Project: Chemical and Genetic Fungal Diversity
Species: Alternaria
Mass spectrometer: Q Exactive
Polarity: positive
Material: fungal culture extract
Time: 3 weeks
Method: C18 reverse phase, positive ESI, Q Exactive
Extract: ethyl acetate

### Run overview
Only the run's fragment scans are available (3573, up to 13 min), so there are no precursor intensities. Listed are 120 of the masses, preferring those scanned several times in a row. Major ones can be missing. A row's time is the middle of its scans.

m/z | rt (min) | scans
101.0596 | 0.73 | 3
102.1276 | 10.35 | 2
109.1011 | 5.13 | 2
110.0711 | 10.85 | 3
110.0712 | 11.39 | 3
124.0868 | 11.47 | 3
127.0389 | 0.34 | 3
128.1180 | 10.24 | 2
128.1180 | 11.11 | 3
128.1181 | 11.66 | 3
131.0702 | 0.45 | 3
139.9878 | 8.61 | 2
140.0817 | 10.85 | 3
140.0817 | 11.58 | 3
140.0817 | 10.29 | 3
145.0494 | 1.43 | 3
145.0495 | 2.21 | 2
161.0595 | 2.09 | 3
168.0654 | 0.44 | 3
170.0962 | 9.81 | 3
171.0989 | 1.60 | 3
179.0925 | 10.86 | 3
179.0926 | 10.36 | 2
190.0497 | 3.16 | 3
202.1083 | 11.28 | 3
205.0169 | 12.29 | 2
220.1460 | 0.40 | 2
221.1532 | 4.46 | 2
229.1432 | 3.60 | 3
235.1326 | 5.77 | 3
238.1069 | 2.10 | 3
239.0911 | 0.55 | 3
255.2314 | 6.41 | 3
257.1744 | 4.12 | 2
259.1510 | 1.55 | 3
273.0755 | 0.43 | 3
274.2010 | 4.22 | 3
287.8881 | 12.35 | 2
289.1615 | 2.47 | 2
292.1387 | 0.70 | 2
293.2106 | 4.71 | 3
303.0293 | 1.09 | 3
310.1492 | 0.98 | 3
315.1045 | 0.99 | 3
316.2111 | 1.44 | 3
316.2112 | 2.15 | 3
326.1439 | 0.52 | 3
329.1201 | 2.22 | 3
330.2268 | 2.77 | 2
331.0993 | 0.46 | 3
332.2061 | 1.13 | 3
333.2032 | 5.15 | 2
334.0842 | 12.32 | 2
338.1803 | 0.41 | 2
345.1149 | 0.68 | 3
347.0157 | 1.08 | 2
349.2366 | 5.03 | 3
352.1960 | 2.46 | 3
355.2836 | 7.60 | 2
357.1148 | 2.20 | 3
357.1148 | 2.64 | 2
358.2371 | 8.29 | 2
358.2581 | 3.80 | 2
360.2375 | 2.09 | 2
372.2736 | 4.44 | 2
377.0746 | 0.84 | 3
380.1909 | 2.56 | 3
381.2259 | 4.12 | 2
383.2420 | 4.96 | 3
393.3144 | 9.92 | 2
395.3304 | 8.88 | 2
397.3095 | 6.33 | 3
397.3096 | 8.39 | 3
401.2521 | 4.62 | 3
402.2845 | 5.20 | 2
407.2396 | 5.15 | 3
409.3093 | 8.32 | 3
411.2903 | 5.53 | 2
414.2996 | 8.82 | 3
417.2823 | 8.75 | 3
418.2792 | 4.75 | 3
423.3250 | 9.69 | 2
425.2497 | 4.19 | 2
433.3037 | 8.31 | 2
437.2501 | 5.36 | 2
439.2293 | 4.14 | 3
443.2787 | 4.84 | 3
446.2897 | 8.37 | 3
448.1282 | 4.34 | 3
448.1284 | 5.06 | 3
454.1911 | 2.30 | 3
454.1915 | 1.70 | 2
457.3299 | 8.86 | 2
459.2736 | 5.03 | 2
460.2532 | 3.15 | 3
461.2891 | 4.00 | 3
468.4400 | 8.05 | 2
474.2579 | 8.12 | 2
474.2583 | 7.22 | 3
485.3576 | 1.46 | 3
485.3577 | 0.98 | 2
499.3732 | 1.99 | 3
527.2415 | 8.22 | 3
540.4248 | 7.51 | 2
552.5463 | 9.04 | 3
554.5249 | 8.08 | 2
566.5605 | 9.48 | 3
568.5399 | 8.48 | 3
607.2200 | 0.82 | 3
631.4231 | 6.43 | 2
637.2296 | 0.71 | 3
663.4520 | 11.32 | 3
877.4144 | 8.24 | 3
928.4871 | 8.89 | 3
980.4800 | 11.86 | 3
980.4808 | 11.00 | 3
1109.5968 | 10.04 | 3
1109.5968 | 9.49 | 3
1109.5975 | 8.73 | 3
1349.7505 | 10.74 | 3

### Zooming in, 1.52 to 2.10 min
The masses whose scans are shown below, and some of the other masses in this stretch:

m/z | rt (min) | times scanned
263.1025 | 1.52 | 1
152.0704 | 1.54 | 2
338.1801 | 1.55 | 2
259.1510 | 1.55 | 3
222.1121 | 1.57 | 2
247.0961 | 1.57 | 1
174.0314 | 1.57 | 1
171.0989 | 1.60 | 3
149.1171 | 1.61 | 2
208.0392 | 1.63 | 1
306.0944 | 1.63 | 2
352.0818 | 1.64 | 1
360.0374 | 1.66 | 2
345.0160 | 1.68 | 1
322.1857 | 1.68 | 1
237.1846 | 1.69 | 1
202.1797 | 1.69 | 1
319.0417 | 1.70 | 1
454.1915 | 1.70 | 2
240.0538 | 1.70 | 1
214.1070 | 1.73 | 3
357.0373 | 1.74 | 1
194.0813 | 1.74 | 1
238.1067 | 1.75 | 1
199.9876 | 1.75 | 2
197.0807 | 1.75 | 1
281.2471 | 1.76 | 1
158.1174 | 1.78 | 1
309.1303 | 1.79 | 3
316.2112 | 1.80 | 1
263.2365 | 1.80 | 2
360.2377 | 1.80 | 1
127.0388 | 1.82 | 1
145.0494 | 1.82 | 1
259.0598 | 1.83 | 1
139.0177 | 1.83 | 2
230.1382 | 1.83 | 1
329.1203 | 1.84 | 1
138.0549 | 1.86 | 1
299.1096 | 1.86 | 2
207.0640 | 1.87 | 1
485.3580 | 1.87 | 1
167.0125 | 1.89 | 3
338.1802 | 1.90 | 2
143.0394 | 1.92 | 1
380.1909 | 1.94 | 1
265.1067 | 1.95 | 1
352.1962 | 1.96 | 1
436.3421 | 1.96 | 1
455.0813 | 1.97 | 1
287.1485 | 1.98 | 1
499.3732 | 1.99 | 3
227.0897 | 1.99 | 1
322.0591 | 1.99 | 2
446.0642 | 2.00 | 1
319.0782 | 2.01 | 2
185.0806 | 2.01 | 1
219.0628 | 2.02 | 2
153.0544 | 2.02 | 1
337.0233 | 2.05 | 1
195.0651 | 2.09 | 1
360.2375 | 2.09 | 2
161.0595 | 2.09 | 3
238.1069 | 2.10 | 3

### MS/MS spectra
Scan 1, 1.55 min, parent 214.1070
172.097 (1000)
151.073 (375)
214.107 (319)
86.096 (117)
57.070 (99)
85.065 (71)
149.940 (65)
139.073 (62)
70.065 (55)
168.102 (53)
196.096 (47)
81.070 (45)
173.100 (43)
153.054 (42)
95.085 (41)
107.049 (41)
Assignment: Ion formula C10H16NO4+; adduct and structure open. (p = 1.00).
Peaks:
  57.070: C4H9+
  70.065: C4H8N+
  81.070: C6H9+
  85.065: C5H9O+
  86.096: C5H12N+
  95.085: C7H11+
  107.049: C7H7O+
  153.054: C8H9O3+ loss of C2H7NO
  168.102: C9H14NO2+ loss of CH2O2
  172.097: C8H14NO3+ loss of C2H2O
  196.096: C10H14NO3+ loss of H2O
  214.107: C10H16NO4+ precursor

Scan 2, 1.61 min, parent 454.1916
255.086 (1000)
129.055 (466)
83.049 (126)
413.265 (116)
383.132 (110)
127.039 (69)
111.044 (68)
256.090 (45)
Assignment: Ion C18H32NO12+, likely [M+NH4]+ of C18H28O12; structure open. Much of the strong signal is not assigned to this ion.

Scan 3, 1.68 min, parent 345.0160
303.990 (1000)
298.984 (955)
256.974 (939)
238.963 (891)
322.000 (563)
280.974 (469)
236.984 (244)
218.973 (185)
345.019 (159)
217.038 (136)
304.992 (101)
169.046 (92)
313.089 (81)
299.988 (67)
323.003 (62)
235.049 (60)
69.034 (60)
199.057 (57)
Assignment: Reads as inorganic or metal-containing ion. (p = 0.80)

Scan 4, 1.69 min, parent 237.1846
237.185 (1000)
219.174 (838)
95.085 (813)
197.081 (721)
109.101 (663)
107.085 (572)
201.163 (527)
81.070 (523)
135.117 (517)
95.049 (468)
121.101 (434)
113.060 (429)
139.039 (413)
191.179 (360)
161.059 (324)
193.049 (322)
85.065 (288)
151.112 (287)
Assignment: Ion C15H25O2+, likely [M+H]+ of C15H24O2; structure open. (p = 0.70).
Peaks:
  81.070: C6H9+
  85.065: C5H9O+
  95.049: C6H7O+
  95.085: C7H11+
  107.085: C8H11+
  109.101: C8H13+
  113.060: C6H9O2+
  135.117: C10H15+
  151.112: C10H15O+ loss of C5H10O
  191.179: C14H23+ loss of CH2O2
  201.163: C15H21+ loss of 2 H2O
  219.174: C15H23O+ loss of H2O
  237.185: C15H25O2+ precursor

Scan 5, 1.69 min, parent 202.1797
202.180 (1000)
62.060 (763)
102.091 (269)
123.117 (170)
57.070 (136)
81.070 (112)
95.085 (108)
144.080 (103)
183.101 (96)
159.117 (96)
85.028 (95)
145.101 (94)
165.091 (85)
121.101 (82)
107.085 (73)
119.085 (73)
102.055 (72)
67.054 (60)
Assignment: Ion C11H24NO2+, likely [M+H]+ of C11H23NO2; structure open. (p = 0.79).
Structure candidates for C11H23NO2 [M+H]+, most likely first:
  0.39 N-(2-hydroxyethyl)nonanamide, CCCCCCCCC(=O)NCCO
  0.07 4-Hydroxy-1-(2-hydroxyethyl)-2,2,6,6-tetramethylpiperidine, CC1(C)CC(O)CC(C)(C)N1CCO
  0.04 N-(2-hydroxyethyl)-7-methyloctanamide, CC(C)CCCCCC(=O)NCCO
  0.50 other
Peaks:
  57.070: C4H9+
  62.060: C2H8NO+
  67.054: C5H7+
  81.070: C6H9+
  85.028: C4H5O2+
  95.085: C7H11+
  102.055: C4H8NO2+
  102.091: C5H12NO+
  107.085: C8H11+
  123.117: C9H15+
  202.180: C11H24NO2+ precursor

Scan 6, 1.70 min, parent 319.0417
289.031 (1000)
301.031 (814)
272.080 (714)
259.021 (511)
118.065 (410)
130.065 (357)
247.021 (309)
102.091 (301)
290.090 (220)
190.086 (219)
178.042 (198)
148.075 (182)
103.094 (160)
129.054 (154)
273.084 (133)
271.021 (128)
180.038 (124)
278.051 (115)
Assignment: Reads as metal adduct ion. (p = 0.62)

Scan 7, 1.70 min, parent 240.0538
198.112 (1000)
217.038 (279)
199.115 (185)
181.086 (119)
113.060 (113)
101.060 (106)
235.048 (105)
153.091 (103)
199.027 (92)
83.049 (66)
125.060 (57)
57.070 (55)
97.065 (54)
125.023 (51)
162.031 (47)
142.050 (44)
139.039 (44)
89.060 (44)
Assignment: By mass alone: 125.060 C7H9O2+, 113.060 C6H9O2+, 101.060 C5H9O2+, 97.065 C6H9O+, 83.049 C5H7O+, 57.070 C4H9+. Formula: undetermined. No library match.

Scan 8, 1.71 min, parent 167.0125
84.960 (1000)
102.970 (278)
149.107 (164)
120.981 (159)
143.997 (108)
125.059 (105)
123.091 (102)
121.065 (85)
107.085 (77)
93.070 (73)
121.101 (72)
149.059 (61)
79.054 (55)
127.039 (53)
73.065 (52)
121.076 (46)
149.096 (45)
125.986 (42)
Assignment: Reads as calcium adduct ion (CaC5H7N2O2+). This scan alone may not settle the call. (p = 0.87)

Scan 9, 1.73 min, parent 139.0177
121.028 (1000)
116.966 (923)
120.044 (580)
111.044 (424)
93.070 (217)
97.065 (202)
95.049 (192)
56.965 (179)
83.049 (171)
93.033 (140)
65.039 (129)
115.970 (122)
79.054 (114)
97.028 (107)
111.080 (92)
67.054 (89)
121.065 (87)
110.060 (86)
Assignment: By mass alone: 65.039 C5H5+. Formula: undetermined. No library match.

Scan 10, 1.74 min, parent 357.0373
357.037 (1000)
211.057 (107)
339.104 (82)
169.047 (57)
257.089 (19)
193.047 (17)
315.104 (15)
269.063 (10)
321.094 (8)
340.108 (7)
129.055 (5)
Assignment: Ion formula C13H16Cl2N2NaO4+; adduct and structure open. Another ion of the same compound would help confirm this.

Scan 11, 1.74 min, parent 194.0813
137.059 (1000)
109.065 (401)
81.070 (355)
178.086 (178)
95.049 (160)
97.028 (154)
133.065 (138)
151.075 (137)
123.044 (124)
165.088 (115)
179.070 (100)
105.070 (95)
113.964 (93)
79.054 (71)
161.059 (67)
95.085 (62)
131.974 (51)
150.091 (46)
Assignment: Ion formula C10H12NO3+; adduct and structure open. (p = 0.96).
Peaks:
  79.054: C6H7+
  81.070: C6H9+
  95.049: C6H7O+ loss of C4H5NO2
  95.085: C7H11+ loss of C3HNO3
  97.028: C5H5O2+ loss of C5H7NO
  105.070: C8H9+ loss of C2H3NO3
  109.065: C7H9O+ loss of C3H3NO2
  123.044: C7H7O2+ loss of C3H5NO
  133.065: C9H9O+ loss of CH3NO2
  137.059: C8H9O2+ loss of C2H3NO
  150.091: C9H12NO+ loss of CO2
  151.075: C9H11O2+ loss of HNCO

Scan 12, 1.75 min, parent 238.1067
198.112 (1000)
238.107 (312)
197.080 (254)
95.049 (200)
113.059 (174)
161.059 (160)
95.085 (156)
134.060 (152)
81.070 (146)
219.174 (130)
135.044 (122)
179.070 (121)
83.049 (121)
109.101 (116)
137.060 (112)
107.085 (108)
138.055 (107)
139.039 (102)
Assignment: Best ion formula, uncertain: C12H16NO4+. (p = 0.70).
Peaks:
  81.070: C6H9+
  83.049: C5H7O+
  95.049: C6H7O+
  95.085: C7H11+
  107.085: C8H11+
  109.101: C8H13+
  113.059: C6H9O2+
  134.060: C8H8NO+
  135.044: C8H7O2+
  137.060: C8H9O2+
  138.055: C7H8NO2+
  139.039: C7H7O3+ loss of C5H9NO
  161.059: C10H9O2+ loss of C2H7NO2
  179.070: C10H11O3+ loss of C2H5NO
  197.080: C10H13O4+ loss of C2H3N
  238.107: C12H16NO4+ precursor

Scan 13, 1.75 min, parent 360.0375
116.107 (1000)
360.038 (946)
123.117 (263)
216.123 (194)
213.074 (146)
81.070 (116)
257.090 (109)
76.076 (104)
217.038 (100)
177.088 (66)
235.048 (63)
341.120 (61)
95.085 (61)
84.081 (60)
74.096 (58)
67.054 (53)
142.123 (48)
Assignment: By mass alone: 123.117 C9H15+, 116.107 C6H14NO+, 95.085 C7H11+, 84.081 C5H10N+, 81.070 C6H9+, 76.076 C3H10NO+, 74.096 C4H12N+, 67.054 C5H7+. Formula: undetermined. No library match.

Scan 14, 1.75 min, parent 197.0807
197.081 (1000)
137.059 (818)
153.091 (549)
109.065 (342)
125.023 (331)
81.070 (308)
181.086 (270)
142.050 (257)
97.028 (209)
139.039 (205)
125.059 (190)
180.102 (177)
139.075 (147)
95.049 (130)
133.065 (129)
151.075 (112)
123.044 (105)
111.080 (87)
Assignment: Ion formula C10H13O4+; adduct and structure open. (p = 1.00).
Peaks:
  81.070: C6H9+
  95.049: C6H7O+
  97.028: C5H5O2+
  109.065: C7H9O+ loss of C3H4O3
  111.080: C7H11O+ loss of C3H2O3
  123.044: C7H7O2+ loss of C3H6O2
  125.023: C6H5O3+ loss of C4H8O
  125.059: C7H9O2+ loss of C3H4O2
  133.065: C9H9O+ loss of CH2O2 + H2O
  137.059: C8H9O2+ loss of C2H4O2
  139.039: C7H7O3+ loss of C3H6O
  139.075: C8H11O2+ loss of C2H2O2
  151.075: C9H11O2+ loss of CH2O2
  153.091: C9H13O2+ loss of CO2
  197.081: C10H13O4+ precursor

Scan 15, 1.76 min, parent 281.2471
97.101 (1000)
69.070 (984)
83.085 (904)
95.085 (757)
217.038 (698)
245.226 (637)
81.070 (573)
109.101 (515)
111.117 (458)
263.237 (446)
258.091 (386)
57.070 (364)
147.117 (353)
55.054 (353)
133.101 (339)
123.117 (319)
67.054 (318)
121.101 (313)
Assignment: Ion formula C18H33O2+; adduct and structure open. (p = 1.00).
Peaks:
  55.054: C4H7+
  57.070: C4H9+
  67.054: C5H7+
  69.070: C5H9+
  81.070: C6H9+
  83.085: C6H11+
  95.085: C7H11+
  97.101: C7H13+
  109.101: C8H13+
  111.117: C8H15+
  123.117: C9H15+
  133.101: C10H13+
  147.117: C11H15+
  245.226: C18H29+ loss of 2 H2O
  263.237: C18H31O+ loss of H2O

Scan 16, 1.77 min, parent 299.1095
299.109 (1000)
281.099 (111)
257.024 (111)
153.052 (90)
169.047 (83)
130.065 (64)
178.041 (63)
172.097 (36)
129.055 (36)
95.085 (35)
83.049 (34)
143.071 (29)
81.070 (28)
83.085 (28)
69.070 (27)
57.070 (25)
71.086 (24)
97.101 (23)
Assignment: Best ion formula, uncertain: C12H20NaO7+. (p = 0.57).
Peaks:
  57.070: C4H9+
  69.070: C5H9+
  71.086: C5H11+
  81.070: C6H9+
  83.049: C5H7O+
  83.085: C6H11+
  95.085: C7H11+
  97.101: C7H13+
  129.055: C6H9O3+
  143.071: C7H11O3+
  153.052: C6H10NaO3+
  169.047: C6H10NaO4+
  281.099: C12H18NaO6+ loss of H2O
  299.109: C12H20NaO7+ precursor

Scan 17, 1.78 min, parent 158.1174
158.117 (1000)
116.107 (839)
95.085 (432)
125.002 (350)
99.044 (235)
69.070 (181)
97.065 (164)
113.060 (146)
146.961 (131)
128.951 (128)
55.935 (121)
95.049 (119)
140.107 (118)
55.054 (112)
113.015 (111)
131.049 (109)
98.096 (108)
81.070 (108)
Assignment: Ion formula C8H16NO2+; adduct and structure open. (p = 0.92).
Peaks:
  55.054: C4H7+
  69.070: C5H9+ loss of C3H7NO2
  81.070: C6H9+ loss of C2H7NO2
  95.049: C6H7O+
  95.085: C7H11+ loss of CH5NO2
  97.065: C6H9O+ loss of C2H7NO
  98.096: C6H12N+ loss of C2H4O2
  99.044: C5H7O2+ loss of C3H9N
  113.060: C6H9O2+ loss of C2H7N
  116.107: C6H14NO+ loss of C2H2O
  140.107: C8H14NO+ loss of H2O
  158.117: C8H16NO2+ precursor

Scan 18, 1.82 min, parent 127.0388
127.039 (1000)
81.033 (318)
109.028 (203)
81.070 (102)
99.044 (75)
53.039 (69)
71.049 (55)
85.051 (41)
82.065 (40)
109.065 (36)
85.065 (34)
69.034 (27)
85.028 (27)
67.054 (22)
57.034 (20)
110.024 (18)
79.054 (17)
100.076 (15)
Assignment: Ion formula C6H7O3+; adduct and structure open. (p = 1.00).
Peaks:
  53.039: C4H5+ loss of C2H2O3
  57.034: C3H5O+ loss of C3H2O2
  69.034: C4H5O+ loss of C2H2O2
  71.049: C4H7O+ loss of C2O2
  81.033: C5H5O+ loss of CH2O2
  85.028: C4H5O2+ loss of C2H2O
  99.044: C5H7O2+ loss of CO
  109.028: C6H5O2+ loss of H2O
  127.039: C6H7O3+ precursor

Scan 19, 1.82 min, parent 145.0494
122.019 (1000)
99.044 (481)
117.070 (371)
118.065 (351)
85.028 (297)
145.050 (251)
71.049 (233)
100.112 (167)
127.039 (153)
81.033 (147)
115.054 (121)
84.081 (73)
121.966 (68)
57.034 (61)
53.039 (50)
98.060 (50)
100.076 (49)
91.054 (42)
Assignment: Ion formula C6H9O4+; adduct and structure open.

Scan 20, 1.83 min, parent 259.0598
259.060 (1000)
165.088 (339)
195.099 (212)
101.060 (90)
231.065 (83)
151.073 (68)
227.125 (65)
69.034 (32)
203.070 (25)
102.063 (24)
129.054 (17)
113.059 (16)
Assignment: Ion formula C14H11O5+; adduct and structure open. This scan alone may not settle the call.

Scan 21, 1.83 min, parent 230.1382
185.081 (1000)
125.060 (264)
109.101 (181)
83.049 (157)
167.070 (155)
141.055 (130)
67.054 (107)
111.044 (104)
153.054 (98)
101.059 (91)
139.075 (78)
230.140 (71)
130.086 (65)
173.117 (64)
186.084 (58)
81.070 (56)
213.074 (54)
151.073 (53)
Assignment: Ion C11H20NO4+, likely [M+NH4]+ of C11H16O4; structure open. (p = 0.86).
Peaks:
  67.054: C5H7+
  81.070: C6H9+
  83.049: C5H7O+
  101.059: C5H9O2+
  109.101: C8H13+
  111.044: C6H7O2+
  125.060: C7H9O2+
  139.075: C8H11O2+ loss of C3H9NO2
  141.055: C7H9O3+ loss of C4H11NO
  153.054: C8H9O3+
  167.070: C9H11O3+
  173.117: C9H17O3+ loss of C2H3NO
  185.081: C9H13O4+ loss of C2H7N
  230.140: C11H20NO4+ precursor

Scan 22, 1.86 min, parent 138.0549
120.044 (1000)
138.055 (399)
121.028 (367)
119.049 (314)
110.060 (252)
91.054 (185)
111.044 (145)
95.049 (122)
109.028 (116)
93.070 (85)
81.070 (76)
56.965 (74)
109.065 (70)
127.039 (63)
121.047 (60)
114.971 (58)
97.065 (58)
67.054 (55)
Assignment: Ion formula C7H8NO2+; adduct and structure open. (p = 1.00).
Peaks:
  67.054: C5H7+ loss of C2HNO2
  95.049: C6H7O+ loss of HNCO
  109.028: C6H5O2+ loss of CH3N
  110.060: C6H8NO+ loss of CO
  111.044: C6H7O2+ loss of HCN
  120.044: C7H6NO+ loss of H2O
  121.028: C7H5O2+ loss of NH3
  138.055: C7H8NO2+ precursor

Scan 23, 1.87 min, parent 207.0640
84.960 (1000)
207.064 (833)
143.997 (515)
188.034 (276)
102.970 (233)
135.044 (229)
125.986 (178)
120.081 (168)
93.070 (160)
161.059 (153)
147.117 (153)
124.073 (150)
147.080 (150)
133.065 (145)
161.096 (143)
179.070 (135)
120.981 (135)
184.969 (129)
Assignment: Losses from the precursor: CO to 179.070, CH2O2 to 161.059, C2H2O3 to 133.065. By mass alone: 93.070 C7H9+. Formula: undetermined. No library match.

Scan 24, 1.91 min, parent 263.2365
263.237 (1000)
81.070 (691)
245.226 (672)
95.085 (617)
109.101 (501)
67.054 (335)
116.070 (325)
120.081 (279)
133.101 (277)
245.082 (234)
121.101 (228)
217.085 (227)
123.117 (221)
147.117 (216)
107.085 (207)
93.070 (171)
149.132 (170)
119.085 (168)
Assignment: Losses from the precursor: H2O to 245.226. By mass alone: 149.132 C11H17+, 147.117 C11H15+, 133.101 C10H13+, 123.117 C9H15+, 119.085 C9H11+, 109.101 C8H13+, 107.085 C8H11+, 95.085 C7H11+, 93.070 C7H9+, 81.070 C6H9+, 67.054 C5H7+. Formula: undetermined. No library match.

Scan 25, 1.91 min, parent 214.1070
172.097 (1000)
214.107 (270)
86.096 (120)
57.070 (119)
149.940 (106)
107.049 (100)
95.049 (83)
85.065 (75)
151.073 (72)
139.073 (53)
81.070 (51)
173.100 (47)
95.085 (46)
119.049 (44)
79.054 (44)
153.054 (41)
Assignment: Ion formula C10H16NO4+; adduct and structure open. (p = 1.00).
Peaks:
  57.070: C4H9+
  79.054: C6H7+
  81.070: C6H9+
  85.065: C5H9O+
  95.049: C6H7O+
  95.085: C7H11+
  107.049: C7H7O+
  119.049: C8H7O+
  153.054: C8H9O3+ loss of C2H7NO
  172.097: C8H14NO3+ loss of C2H2O
  214.107: C10H16NO4+ precursor

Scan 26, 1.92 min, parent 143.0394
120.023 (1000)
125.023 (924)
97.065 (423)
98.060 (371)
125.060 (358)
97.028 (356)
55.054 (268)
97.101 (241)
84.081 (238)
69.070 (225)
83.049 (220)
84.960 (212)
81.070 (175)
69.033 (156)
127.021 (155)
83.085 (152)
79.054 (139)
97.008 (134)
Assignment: By mass alone: 98.060 C5H8NO+, 97.065 C6H9O+, 83.049 C5H7O+, 81.070 C6H9+, 79.054 C6H7+, 69.070 C5H9+, 69.033 C4H5O+. Formula: undetermined. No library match.

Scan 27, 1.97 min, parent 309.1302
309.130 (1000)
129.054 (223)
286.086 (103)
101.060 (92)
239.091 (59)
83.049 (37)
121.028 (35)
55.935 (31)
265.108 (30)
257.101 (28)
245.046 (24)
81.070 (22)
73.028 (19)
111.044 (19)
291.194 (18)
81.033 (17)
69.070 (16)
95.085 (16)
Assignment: Ion C14H22NaO6+, likely [M+Na]+ of C14H22O6; structure open. This scan alone may not settle the call. (p = 0.85).
Peaks:
  69.070: C5H9+
  73.028: C3H5O2+
  81.033: C5H5O+
  81.070: C6H9+
  83.049: C5H7O+
  95.085: C7H11+
  101.060: C5H9O2+
  111.044: C6H7O2+
  121.028: C7H5O2+
  129.054: C6H9O3+
  239.091: C12H15O5+
  257.101: C12H17O6+ loss of C2H5Na
  309.130: C14H22NaO6+ precursor

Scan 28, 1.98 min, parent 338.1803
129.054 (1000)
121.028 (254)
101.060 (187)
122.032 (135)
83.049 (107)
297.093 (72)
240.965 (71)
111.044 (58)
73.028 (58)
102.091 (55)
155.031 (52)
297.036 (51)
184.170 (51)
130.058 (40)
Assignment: Ion C14H28NO8+, likely [M+NH4]+ of C14H24O8; structure open. (p = 0.95).
Peaks:
  73.028: C3H5O2+
  83.049: C5H7O+
  101.060: C5H9O2+
  111.044: C6H7O2+
  121.028: C7H5O2+
  129.054: C6H9O3+
  184.170: C11H22NO+

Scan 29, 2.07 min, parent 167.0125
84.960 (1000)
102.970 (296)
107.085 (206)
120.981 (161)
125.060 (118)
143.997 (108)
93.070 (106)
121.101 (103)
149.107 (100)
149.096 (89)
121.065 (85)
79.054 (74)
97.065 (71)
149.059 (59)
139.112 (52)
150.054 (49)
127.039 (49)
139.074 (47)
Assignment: Reads as inorganic or metal-containing ion. This scan alone may not settle the call. (p = 0.78)

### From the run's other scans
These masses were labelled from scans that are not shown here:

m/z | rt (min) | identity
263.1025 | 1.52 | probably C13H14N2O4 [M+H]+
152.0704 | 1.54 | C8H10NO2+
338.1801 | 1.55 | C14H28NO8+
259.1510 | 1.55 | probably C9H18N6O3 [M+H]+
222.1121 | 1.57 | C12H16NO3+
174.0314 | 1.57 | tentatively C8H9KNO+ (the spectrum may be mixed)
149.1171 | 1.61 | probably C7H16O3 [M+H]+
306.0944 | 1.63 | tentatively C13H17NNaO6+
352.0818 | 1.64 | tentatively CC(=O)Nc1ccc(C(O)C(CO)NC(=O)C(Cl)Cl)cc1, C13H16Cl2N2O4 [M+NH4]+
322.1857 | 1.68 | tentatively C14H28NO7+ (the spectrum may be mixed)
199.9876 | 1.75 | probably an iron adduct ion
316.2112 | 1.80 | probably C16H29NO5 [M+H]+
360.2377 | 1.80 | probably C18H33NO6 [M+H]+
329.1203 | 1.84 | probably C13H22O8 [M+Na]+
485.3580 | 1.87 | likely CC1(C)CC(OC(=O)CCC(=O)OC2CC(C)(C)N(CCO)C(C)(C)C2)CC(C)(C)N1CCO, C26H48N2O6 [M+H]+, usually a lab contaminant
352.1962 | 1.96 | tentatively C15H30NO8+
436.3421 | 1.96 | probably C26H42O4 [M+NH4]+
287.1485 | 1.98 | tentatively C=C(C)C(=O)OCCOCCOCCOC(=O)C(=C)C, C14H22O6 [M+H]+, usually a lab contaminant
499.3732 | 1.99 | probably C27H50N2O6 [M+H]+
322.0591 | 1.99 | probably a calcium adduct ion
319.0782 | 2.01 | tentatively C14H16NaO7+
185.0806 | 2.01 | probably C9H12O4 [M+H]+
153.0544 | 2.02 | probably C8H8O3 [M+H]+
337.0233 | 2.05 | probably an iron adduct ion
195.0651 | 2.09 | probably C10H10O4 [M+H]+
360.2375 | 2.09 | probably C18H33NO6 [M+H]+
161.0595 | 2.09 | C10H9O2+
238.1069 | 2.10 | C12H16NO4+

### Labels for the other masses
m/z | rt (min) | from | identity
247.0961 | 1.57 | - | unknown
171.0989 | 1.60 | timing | probably [M+Na]+ of the molecule that gives 149.1171 (C7H16O3)
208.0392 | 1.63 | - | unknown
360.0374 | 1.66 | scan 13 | unknown
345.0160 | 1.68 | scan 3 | probably an inorganic or metal-containing ion
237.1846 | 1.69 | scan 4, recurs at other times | probably C15H24O2 [M+H]+ (perhaps background, or a peak's tail)
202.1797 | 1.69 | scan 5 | probably C11H23NO2 [M+H]+
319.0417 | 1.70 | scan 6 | probably a metal adduct ion
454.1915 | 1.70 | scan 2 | probably C18H28O12 [M+NH4]+ (the spectrum may be mixed)
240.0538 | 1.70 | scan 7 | unknown
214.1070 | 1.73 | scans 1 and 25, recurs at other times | C10H16NO4+ (perhaps background, or a peak's tail)
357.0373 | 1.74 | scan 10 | probably C13H16Cl2N2NaO4+
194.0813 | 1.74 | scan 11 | C10H12NO3+
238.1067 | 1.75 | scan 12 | tentatively C12H16NO4+
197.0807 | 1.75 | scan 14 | C10H13O4+
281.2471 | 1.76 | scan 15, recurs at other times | C18H33O2+ (perhaps background, or a peak's tail)
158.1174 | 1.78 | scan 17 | C8H16NO2+
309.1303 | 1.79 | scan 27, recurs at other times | probably C14H22O6 [M+Na]+ (perhaps background, or a peak's tail)
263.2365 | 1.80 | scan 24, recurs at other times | unknown (perhaps background, or a peak's tail)
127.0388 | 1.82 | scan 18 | C6H7O3+
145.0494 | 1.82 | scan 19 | probably C6H9O4+
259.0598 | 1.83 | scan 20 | probably C14H11O5+
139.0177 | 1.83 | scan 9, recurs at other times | unknown (perhaps background, or a peak's tail)
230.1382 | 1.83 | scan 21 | probably C11H16O4 [M+NH4]+
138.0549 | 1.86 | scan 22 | C7H8NO2+
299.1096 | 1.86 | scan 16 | tentatively C12H20NaO7+
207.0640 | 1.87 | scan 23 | unknown
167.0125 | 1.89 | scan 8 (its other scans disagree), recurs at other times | probably a calcium adduct ion (perhaps background, or a peak's tail)
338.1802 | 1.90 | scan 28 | probably C14H24O8 [M+NH4]+
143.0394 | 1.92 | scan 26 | unknown
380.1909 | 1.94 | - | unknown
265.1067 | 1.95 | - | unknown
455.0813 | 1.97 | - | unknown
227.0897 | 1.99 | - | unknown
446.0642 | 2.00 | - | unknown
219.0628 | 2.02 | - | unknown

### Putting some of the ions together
- At 1.61 min, 2 masses probably come from one molecule, C7H16O3: 149.1171 [M+H]+ and 171.0989 [M+Na]+.